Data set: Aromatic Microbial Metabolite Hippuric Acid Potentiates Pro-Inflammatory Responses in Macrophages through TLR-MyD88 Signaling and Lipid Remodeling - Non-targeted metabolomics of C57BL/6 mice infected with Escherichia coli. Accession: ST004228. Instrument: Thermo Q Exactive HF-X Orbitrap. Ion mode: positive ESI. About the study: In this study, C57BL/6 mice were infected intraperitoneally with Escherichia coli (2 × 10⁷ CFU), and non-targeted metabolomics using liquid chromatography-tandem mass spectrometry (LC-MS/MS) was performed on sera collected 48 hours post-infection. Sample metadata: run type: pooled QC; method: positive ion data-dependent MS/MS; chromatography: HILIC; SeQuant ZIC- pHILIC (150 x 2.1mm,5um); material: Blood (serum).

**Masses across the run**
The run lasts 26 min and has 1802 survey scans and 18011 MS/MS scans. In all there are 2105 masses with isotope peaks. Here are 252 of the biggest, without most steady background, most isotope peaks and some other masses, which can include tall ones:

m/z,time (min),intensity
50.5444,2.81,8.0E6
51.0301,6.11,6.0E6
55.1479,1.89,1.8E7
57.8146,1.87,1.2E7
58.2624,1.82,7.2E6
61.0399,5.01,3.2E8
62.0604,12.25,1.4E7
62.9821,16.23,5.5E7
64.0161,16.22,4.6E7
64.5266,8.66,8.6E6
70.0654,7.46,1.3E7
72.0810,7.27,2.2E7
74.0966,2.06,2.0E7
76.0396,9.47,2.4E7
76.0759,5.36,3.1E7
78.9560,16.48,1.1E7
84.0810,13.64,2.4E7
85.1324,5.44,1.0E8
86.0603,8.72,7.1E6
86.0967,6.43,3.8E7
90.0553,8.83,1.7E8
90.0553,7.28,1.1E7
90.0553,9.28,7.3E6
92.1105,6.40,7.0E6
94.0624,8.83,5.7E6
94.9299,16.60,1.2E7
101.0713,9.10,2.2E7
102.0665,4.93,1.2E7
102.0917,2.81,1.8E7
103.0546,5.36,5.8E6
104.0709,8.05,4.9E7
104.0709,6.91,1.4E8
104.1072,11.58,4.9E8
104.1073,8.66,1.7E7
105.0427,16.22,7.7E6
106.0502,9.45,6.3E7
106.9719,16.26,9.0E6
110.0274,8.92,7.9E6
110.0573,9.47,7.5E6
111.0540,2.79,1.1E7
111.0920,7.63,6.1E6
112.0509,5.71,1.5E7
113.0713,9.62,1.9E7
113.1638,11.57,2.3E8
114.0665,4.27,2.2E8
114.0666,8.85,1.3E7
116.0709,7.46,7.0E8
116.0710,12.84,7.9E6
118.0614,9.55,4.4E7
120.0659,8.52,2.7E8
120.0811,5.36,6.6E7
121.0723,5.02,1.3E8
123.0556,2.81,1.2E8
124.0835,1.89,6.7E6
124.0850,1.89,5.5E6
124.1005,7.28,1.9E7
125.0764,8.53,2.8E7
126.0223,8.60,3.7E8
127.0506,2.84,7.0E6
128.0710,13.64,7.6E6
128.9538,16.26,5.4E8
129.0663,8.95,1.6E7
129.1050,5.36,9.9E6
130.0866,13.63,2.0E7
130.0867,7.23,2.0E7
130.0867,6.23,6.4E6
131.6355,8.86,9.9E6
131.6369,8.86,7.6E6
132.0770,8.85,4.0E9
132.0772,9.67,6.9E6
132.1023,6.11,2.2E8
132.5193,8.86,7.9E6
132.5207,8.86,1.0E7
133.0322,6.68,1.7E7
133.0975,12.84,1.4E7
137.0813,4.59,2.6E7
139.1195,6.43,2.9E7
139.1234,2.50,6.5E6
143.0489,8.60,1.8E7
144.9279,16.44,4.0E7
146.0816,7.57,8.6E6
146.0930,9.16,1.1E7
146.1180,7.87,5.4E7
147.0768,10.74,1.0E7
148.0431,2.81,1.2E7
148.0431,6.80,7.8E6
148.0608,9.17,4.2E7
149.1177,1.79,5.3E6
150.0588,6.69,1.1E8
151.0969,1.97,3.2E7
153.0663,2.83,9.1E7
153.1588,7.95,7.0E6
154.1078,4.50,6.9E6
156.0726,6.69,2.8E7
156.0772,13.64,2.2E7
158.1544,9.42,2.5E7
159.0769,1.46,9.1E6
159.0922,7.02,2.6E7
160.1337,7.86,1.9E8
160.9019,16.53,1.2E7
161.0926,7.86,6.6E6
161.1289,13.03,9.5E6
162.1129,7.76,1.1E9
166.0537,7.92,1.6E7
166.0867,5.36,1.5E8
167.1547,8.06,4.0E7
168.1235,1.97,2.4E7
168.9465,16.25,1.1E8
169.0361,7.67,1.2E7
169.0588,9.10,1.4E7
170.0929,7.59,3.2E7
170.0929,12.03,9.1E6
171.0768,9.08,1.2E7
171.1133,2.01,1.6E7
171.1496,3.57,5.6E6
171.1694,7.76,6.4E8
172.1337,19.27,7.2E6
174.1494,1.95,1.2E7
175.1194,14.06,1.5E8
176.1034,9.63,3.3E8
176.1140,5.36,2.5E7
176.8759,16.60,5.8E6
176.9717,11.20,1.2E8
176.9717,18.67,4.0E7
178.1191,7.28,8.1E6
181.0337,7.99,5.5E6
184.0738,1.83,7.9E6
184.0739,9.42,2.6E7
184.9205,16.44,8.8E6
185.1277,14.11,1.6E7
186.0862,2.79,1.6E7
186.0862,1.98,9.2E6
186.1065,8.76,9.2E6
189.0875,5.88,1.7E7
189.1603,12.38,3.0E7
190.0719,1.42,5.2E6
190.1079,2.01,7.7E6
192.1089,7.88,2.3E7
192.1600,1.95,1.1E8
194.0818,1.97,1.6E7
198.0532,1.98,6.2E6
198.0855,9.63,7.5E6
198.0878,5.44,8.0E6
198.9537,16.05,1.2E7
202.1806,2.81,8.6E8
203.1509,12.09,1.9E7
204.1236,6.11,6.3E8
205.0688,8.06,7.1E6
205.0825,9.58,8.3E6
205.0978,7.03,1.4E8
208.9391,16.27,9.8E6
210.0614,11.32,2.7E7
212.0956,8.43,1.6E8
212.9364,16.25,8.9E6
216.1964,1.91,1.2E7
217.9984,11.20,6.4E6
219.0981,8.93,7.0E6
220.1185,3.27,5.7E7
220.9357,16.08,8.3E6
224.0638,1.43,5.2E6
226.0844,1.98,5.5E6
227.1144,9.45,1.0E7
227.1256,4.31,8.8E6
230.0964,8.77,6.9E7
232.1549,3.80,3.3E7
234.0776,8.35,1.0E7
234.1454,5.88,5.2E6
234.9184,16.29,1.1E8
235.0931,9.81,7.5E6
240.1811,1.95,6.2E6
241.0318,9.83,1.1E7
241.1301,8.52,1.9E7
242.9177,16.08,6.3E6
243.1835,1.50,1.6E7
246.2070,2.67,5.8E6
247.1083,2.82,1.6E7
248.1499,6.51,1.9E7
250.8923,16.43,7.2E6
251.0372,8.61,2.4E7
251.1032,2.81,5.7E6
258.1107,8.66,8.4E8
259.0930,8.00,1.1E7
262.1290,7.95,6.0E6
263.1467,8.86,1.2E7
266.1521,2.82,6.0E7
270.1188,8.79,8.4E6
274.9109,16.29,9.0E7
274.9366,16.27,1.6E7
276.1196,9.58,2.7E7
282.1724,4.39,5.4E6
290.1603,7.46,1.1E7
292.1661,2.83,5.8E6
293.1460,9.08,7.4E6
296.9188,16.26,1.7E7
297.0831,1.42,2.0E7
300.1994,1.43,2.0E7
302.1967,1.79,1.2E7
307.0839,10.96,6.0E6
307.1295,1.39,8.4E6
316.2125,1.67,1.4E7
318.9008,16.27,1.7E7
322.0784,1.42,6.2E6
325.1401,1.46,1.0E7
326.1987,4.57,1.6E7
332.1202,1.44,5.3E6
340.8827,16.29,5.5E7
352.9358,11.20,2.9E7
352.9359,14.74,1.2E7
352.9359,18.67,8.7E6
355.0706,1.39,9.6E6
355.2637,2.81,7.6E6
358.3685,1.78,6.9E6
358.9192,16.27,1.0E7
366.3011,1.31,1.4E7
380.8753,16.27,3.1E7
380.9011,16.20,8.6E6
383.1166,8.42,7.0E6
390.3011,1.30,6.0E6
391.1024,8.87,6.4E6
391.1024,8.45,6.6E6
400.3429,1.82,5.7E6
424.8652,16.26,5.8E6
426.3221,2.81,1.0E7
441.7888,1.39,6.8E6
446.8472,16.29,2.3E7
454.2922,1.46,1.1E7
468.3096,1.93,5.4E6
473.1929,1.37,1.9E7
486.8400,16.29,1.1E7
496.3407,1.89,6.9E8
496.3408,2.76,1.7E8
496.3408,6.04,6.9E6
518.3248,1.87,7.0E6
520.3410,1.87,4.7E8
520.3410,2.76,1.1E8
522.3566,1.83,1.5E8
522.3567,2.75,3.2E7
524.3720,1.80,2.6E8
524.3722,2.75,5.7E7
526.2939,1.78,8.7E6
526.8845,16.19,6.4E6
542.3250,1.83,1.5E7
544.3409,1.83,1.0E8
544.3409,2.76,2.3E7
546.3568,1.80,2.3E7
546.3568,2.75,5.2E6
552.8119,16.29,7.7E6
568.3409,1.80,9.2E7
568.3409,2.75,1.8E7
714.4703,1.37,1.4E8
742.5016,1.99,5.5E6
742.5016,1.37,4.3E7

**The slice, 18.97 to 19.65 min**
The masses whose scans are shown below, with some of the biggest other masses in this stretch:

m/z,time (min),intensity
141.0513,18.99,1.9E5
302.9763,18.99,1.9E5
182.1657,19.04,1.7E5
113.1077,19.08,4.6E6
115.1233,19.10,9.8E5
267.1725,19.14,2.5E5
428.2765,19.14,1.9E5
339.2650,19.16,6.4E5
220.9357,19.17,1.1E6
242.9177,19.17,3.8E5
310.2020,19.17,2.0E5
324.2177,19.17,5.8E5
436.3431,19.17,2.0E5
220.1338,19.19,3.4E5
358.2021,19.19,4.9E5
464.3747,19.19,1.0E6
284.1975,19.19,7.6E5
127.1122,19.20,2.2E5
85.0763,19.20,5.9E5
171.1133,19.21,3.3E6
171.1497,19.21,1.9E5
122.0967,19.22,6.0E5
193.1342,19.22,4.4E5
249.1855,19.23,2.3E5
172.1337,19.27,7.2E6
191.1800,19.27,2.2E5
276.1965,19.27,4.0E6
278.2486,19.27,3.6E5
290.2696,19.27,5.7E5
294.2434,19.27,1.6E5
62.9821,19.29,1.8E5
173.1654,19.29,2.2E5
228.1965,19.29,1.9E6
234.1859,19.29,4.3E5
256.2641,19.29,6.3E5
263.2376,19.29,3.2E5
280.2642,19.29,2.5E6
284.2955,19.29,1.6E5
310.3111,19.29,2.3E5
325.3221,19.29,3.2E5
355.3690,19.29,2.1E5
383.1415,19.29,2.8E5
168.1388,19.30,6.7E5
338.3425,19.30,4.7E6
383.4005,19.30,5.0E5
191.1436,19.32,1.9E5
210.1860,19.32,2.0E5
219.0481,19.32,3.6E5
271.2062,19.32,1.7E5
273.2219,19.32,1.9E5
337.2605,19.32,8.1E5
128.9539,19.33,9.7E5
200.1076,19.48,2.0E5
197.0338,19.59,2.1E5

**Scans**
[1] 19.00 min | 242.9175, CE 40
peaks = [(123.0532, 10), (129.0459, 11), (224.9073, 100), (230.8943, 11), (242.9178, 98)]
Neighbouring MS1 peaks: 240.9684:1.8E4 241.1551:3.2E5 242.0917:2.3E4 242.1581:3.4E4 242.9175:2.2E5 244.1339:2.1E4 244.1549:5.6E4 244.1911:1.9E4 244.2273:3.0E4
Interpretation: Reads as inorganic or metal-containing ion. (p = 0.65)

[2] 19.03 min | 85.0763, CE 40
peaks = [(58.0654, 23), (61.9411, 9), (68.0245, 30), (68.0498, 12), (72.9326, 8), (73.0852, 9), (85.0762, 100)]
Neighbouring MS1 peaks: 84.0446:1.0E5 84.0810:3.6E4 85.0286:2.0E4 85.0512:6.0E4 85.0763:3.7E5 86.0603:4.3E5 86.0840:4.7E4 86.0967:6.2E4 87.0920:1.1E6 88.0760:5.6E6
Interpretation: The ion is C4H9N2+. A better scan would help confirm this.

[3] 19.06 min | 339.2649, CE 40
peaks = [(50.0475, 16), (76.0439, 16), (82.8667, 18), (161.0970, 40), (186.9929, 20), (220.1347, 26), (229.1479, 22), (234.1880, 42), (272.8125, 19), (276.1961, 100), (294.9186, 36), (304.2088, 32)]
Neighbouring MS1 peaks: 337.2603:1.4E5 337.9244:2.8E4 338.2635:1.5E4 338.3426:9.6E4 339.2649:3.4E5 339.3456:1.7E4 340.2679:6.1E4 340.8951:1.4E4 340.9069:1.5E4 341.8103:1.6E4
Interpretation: Tentative composition C19H35N2O3+. Some main peaks are unassigned, so the spectrum may be mixed.

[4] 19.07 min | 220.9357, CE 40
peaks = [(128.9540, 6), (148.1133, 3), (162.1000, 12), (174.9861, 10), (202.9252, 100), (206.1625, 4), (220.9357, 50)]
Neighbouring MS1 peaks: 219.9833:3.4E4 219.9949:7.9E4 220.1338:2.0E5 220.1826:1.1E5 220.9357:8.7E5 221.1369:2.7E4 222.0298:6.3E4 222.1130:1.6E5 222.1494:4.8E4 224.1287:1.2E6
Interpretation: Reads as inorganic or metal-containing ion. (p = 0.80)

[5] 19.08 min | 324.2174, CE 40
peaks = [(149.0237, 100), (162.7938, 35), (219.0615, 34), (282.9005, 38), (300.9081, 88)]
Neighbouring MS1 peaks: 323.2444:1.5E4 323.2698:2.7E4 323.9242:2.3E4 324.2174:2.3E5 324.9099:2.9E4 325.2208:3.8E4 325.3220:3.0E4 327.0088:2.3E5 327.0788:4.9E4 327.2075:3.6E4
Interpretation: Tentative composition C18H30NO4+. Some main peaks are unassigned, so the spectrum may be mixed.

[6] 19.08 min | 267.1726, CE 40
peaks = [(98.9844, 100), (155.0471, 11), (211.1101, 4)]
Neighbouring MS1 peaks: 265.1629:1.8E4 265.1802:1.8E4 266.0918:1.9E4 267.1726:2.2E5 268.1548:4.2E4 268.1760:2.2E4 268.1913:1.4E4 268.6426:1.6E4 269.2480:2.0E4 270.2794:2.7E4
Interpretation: [M+H]+ of C12H27O4P: Tributyl phosphate, CCCCOP(=O)(OCCCC)OCCCC. (p = 0.92). Class: Organic phosphoric acids and derivatives.
Chance of each structure for C12H27O4P [M+H]+:
Tributyl phosphate, CCCCOP(=O)(OCCCC)OCCCC (0.92)
something else (0.08)
Fragment ions:
211.1101: C8H20O4P+ loss of C4H8
155.0471: C4H12O4P+
98.9844: H4O4P+

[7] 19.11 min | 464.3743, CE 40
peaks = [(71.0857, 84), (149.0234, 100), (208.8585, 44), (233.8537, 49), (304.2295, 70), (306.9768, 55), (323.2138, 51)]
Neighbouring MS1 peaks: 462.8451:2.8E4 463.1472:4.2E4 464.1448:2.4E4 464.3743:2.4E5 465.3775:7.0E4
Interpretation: Tentatively Didecyl phthalate, CCCCCCCCCCOC(=O)c1ccccc1C(=O)OCCCCCCCCCC or a related isomer (C28H46O4, [M+NH4]+).

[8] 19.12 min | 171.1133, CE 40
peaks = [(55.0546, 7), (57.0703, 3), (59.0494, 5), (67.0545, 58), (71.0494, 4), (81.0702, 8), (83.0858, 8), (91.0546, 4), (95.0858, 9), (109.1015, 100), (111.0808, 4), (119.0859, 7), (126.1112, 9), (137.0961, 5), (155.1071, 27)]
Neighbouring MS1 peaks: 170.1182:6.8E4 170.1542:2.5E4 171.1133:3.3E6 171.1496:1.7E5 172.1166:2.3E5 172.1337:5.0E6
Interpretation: The ion is C8H15N2O2+.

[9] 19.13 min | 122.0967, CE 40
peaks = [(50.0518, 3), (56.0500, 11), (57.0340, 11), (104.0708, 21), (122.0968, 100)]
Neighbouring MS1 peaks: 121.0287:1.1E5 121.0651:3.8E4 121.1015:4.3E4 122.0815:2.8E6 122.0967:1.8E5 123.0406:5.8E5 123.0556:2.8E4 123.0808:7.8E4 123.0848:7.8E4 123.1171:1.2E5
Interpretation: The ion is C8H12N+. The spectrum may be mixed.

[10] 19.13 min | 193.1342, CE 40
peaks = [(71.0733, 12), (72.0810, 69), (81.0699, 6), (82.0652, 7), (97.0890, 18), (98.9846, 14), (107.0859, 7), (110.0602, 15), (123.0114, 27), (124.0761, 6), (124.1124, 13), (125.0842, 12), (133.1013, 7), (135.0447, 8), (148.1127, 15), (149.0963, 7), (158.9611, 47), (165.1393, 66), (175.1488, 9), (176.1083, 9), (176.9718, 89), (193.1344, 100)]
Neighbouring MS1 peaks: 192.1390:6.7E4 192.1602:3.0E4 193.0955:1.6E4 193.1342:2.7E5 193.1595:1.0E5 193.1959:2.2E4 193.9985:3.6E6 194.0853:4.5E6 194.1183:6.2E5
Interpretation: The ion is C11H17N2O+. (p = 0.94).
Fragment ions:
193.1344: precursor
176.1083: C11H14NO+ loss of NH3
165.1393: C10H17N2+ loss of CO
149.0963: C10H13O+ loss of CH4N2
148.1127: C10H14N+ loss of CH3NO
133.1013: C10H13+ loss of CH4N2O
124.1124: C8H14N+ loss of C3H3NO
124.0761: C7H10NO+ loss of C4H7N
110.0602: C6H8NO+ loss of C5H9N
107.0859: C8H11+ loss of C3H6N2O
82.0652: C5H8N+
81.0699: C6H9+
72.0810: C4H10N+

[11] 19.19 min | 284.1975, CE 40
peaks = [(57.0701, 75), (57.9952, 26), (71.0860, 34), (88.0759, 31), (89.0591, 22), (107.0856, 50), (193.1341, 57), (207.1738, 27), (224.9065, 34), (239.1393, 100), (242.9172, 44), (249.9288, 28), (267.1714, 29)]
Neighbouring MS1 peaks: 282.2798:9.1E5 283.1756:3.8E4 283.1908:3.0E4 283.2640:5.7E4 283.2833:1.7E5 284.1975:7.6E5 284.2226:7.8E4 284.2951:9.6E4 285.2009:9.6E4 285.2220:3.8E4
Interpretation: Tentative composition C14H26N3O3+. (p = 0.61).
Fragment ions:
267.1714: C14H23N2O3+ loss of NH3
239.1393: C12H19N2O3+ loss of C2H7N
207.1738: C12H21N3+•
193.1341: C11H17N2O+ loss of C3H9NO2
107.0856: C8H11+
88.0759: C4H10NO+
71.0860: C5H11+
57.0701: C4H9+

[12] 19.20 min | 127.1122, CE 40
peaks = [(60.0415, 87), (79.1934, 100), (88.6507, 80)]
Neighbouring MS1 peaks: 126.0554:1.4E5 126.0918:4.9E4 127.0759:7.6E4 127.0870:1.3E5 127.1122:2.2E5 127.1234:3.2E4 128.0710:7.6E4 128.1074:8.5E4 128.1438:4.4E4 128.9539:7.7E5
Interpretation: The ion is C8H15O+. A better scan would help confirm this. The spectrum may be mixed.

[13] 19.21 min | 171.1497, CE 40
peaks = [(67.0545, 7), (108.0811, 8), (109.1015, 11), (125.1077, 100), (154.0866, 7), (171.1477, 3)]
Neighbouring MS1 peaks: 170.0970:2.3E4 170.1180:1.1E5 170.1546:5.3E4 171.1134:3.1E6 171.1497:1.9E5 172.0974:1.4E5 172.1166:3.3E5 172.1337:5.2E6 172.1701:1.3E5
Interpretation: Likely formula C9H18N2O ([M+H]+, ion C9H19N2O+). (p = 0.80) The spectrum may be mixed.
Fragment ions:
171.1477: precursor
125.1077: C7H13N2+ loss of C2H6O
109.1015: C8H13+ loss of CH6N2O
108.0811: C7H10N+
67.0545: C5H7+

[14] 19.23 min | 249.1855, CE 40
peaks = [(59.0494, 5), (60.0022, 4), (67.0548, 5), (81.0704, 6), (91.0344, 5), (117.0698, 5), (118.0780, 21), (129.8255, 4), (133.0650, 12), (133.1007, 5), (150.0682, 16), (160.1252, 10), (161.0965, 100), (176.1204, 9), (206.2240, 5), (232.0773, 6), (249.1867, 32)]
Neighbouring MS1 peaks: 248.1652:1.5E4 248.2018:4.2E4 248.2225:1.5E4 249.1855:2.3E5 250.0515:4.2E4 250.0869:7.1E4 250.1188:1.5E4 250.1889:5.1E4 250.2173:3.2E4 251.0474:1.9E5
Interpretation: The ion is C16H25O2+. (p = 0.98).
Fragment ions:
249.1867: precursor
161.0965: C11H13O+ loss of C5H12O
150.0682: C9H10O2+•
133.1007: C10H13+
133.0650: C9H9O+
118.0780: C9H10+•
117.0698: C9H9+
81.0704: C6H9+
67.0548: C5H7+
59.0494: C3H7O+

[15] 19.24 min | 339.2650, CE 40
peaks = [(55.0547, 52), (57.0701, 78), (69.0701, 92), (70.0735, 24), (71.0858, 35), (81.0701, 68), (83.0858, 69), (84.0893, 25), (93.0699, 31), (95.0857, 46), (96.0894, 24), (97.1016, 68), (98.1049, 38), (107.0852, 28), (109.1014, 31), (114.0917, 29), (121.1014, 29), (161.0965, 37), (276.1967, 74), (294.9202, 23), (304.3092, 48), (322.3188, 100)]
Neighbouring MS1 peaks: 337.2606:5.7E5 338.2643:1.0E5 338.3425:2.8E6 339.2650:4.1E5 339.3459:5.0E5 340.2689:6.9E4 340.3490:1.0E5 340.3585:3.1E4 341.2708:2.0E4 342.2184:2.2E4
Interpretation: By mass alone: 121.1014 C9H13+, 114.0917 C6H12NO+, 109.1014 C8H13+, 97.1016 C7H13+, 95.0857 C7H11+, 93.0699 C7H9+, 83.0858 C6H11+, 81.0701 C6H9+, 71.0858 C5H11+, 69.0701 C5H9+, 57.0701 C4H9+, 55.0547 C4H7+. No confident formula. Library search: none. The spectrum may be mixed.

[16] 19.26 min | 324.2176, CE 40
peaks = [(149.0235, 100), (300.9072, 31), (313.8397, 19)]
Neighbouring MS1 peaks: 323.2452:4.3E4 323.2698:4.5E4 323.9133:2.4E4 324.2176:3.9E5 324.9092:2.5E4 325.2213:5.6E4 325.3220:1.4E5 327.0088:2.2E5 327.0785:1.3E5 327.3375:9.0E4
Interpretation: The ion is C18H30NO4+. (p = 0.92). Class: Benzene and substituted derivatives.
Fragment ions:
149.0235: C8H5O3+

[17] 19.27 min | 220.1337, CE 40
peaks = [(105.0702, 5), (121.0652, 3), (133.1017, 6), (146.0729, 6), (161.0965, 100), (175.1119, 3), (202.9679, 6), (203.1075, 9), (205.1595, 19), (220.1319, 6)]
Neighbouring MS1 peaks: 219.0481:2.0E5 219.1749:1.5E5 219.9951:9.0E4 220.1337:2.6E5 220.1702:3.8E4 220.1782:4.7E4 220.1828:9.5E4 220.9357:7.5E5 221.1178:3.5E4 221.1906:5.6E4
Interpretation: The ion is C13H18NO2+. (p = 0.98).
Fragment ions:
220.1319: precursor
203.1075: C13H15O2+ loss of NH3
161.0965: C11H13O+ loss of C2H5NO
133.1017: C10H13+ loss of C3H5NO2
105.0702: C8H9+

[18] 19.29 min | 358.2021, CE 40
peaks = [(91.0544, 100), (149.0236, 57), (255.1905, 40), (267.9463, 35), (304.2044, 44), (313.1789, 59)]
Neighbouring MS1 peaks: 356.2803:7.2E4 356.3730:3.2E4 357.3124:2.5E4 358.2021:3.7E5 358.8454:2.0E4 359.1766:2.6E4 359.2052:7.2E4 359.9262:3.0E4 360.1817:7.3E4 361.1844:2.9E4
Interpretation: Tentative composition C21H28NO4+. (p = 0.67). Class: Benzene and substituted derivatives.
Fragment ions:
304.2044: C19H28O3+•
149.0236: C8H5O3+
91.0544: C7H7+

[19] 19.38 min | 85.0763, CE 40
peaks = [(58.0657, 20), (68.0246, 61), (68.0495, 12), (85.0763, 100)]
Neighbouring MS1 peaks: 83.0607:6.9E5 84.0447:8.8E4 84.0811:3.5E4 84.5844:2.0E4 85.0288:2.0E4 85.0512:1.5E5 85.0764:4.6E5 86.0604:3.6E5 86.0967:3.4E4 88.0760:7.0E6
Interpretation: The ion is C4H9N2+. Possibly formed in the source.

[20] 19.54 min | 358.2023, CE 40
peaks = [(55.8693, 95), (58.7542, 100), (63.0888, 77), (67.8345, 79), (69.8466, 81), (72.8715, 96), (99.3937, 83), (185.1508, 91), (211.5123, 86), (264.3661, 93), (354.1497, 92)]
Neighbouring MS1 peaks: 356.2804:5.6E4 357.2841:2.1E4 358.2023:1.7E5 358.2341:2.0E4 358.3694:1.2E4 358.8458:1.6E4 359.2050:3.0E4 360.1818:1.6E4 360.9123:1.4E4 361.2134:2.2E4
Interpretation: Tentative composition C21H28NO4+. Some main peaks are unassigned, so the spectrum may be mixed.

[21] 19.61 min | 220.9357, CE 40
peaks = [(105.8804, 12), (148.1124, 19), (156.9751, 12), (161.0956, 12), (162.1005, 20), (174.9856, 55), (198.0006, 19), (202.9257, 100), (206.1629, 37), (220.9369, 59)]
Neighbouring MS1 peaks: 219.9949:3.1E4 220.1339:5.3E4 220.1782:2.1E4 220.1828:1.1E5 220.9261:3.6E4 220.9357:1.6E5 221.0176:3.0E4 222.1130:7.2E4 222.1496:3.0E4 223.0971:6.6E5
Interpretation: Reads as inorganic or metal-containing ion. (p = 0.80)

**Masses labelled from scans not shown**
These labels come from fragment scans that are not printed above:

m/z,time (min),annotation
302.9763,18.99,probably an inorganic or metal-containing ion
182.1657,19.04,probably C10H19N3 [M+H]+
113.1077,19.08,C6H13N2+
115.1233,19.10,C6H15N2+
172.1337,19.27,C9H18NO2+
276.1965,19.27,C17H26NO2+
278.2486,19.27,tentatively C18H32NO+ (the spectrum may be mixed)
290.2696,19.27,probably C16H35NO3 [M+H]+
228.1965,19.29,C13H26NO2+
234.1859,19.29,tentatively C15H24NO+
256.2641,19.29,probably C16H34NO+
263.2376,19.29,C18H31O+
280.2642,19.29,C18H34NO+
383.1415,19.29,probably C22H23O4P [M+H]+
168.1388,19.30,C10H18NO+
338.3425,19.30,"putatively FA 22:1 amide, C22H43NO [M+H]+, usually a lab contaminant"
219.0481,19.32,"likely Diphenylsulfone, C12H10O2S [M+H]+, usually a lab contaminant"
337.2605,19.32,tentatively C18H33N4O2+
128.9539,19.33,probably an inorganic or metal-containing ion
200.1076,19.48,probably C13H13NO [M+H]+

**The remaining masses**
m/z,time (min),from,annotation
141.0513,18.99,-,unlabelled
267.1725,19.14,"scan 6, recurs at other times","Tributyl phosphate, C12H27O4P [M+H]+, usually a lab contaminant (perhaps background, or a peak's tail)"
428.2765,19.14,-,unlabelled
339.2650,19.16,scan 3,tentatively C19H35N2O3+ (the spectrum may be mixed)
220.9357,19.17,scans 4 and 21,probably an inorganic or metal-containing ion
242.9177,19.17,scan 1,probably an inorganic or metal-containing ion
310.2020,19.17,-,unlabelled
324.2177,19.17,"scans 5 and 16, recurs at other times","tentatively C18H30NO4+ (the spectrum may be mixed) (perhaps background, or a peak's tail)"
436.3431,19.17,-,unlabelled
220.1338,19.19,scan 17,C13H18NO2+
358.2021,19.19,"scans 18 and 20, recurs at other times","tentatively C21H28NO4+ (perhaps background, or a peak's tail)"
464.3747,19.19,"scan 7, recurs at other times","tentatively Didecyl phthalate or an isomer, C28H46O4 [M+NH4]+, usually a lab contaminant (perhaps background, or a peak's tail)"
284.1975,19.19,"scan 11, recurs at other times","tentatively C14H26N3O3+ (perhaps background, or a peak's tail)"
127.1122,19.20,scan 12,probably C8H15O+ (the spectrum may be mixed)
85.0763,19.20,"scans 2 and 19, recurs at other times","probably C4H9N2+ (perhaps background, or a peak's tail)"
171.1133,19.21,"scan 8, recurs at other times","probably C8H15N2O2+ (perhaps background, or a peak's tail)"
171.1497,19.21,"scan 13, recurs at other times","probably C9H18N2O [M+H]+ (the spectrum may be mixed) (perhaps background, or a peak's tail)"
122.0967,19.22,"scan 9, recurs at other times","probably C8H12N+ (the spectrum may be mixed) (perhaps background, or a peak's tail)"
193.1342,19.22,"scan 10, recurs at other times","C11H17N2O+ (perhaps background, or a peak's tail)"
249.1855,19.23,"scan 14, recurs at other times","C16H25O2+ (perhaps background, or a peak's tail)"
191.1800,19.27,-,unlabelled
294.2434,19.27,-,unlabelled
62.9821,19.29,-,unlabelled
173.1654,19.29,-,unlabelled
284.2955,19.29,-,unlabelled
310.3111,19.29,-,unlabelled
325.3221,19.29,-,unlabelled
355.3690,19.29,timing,"probably [M+NH4]+ of the molecule that gives 338.3425 (putatively FA 22:1 amide), usually a lab contaminant"
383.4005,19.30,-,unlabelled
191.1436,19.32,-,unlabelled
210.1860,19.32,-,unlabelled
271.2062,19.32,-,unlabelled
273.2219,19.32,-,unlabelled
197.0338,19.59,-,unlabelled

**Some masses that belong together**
- At 19.30 min, 2 masses probably come from one molecule, putatively FA 22:1 amide (C22H43NO), usually a lab contaminant: 338.3425 [M+H]+ and 355.3690 [M+NH4]+.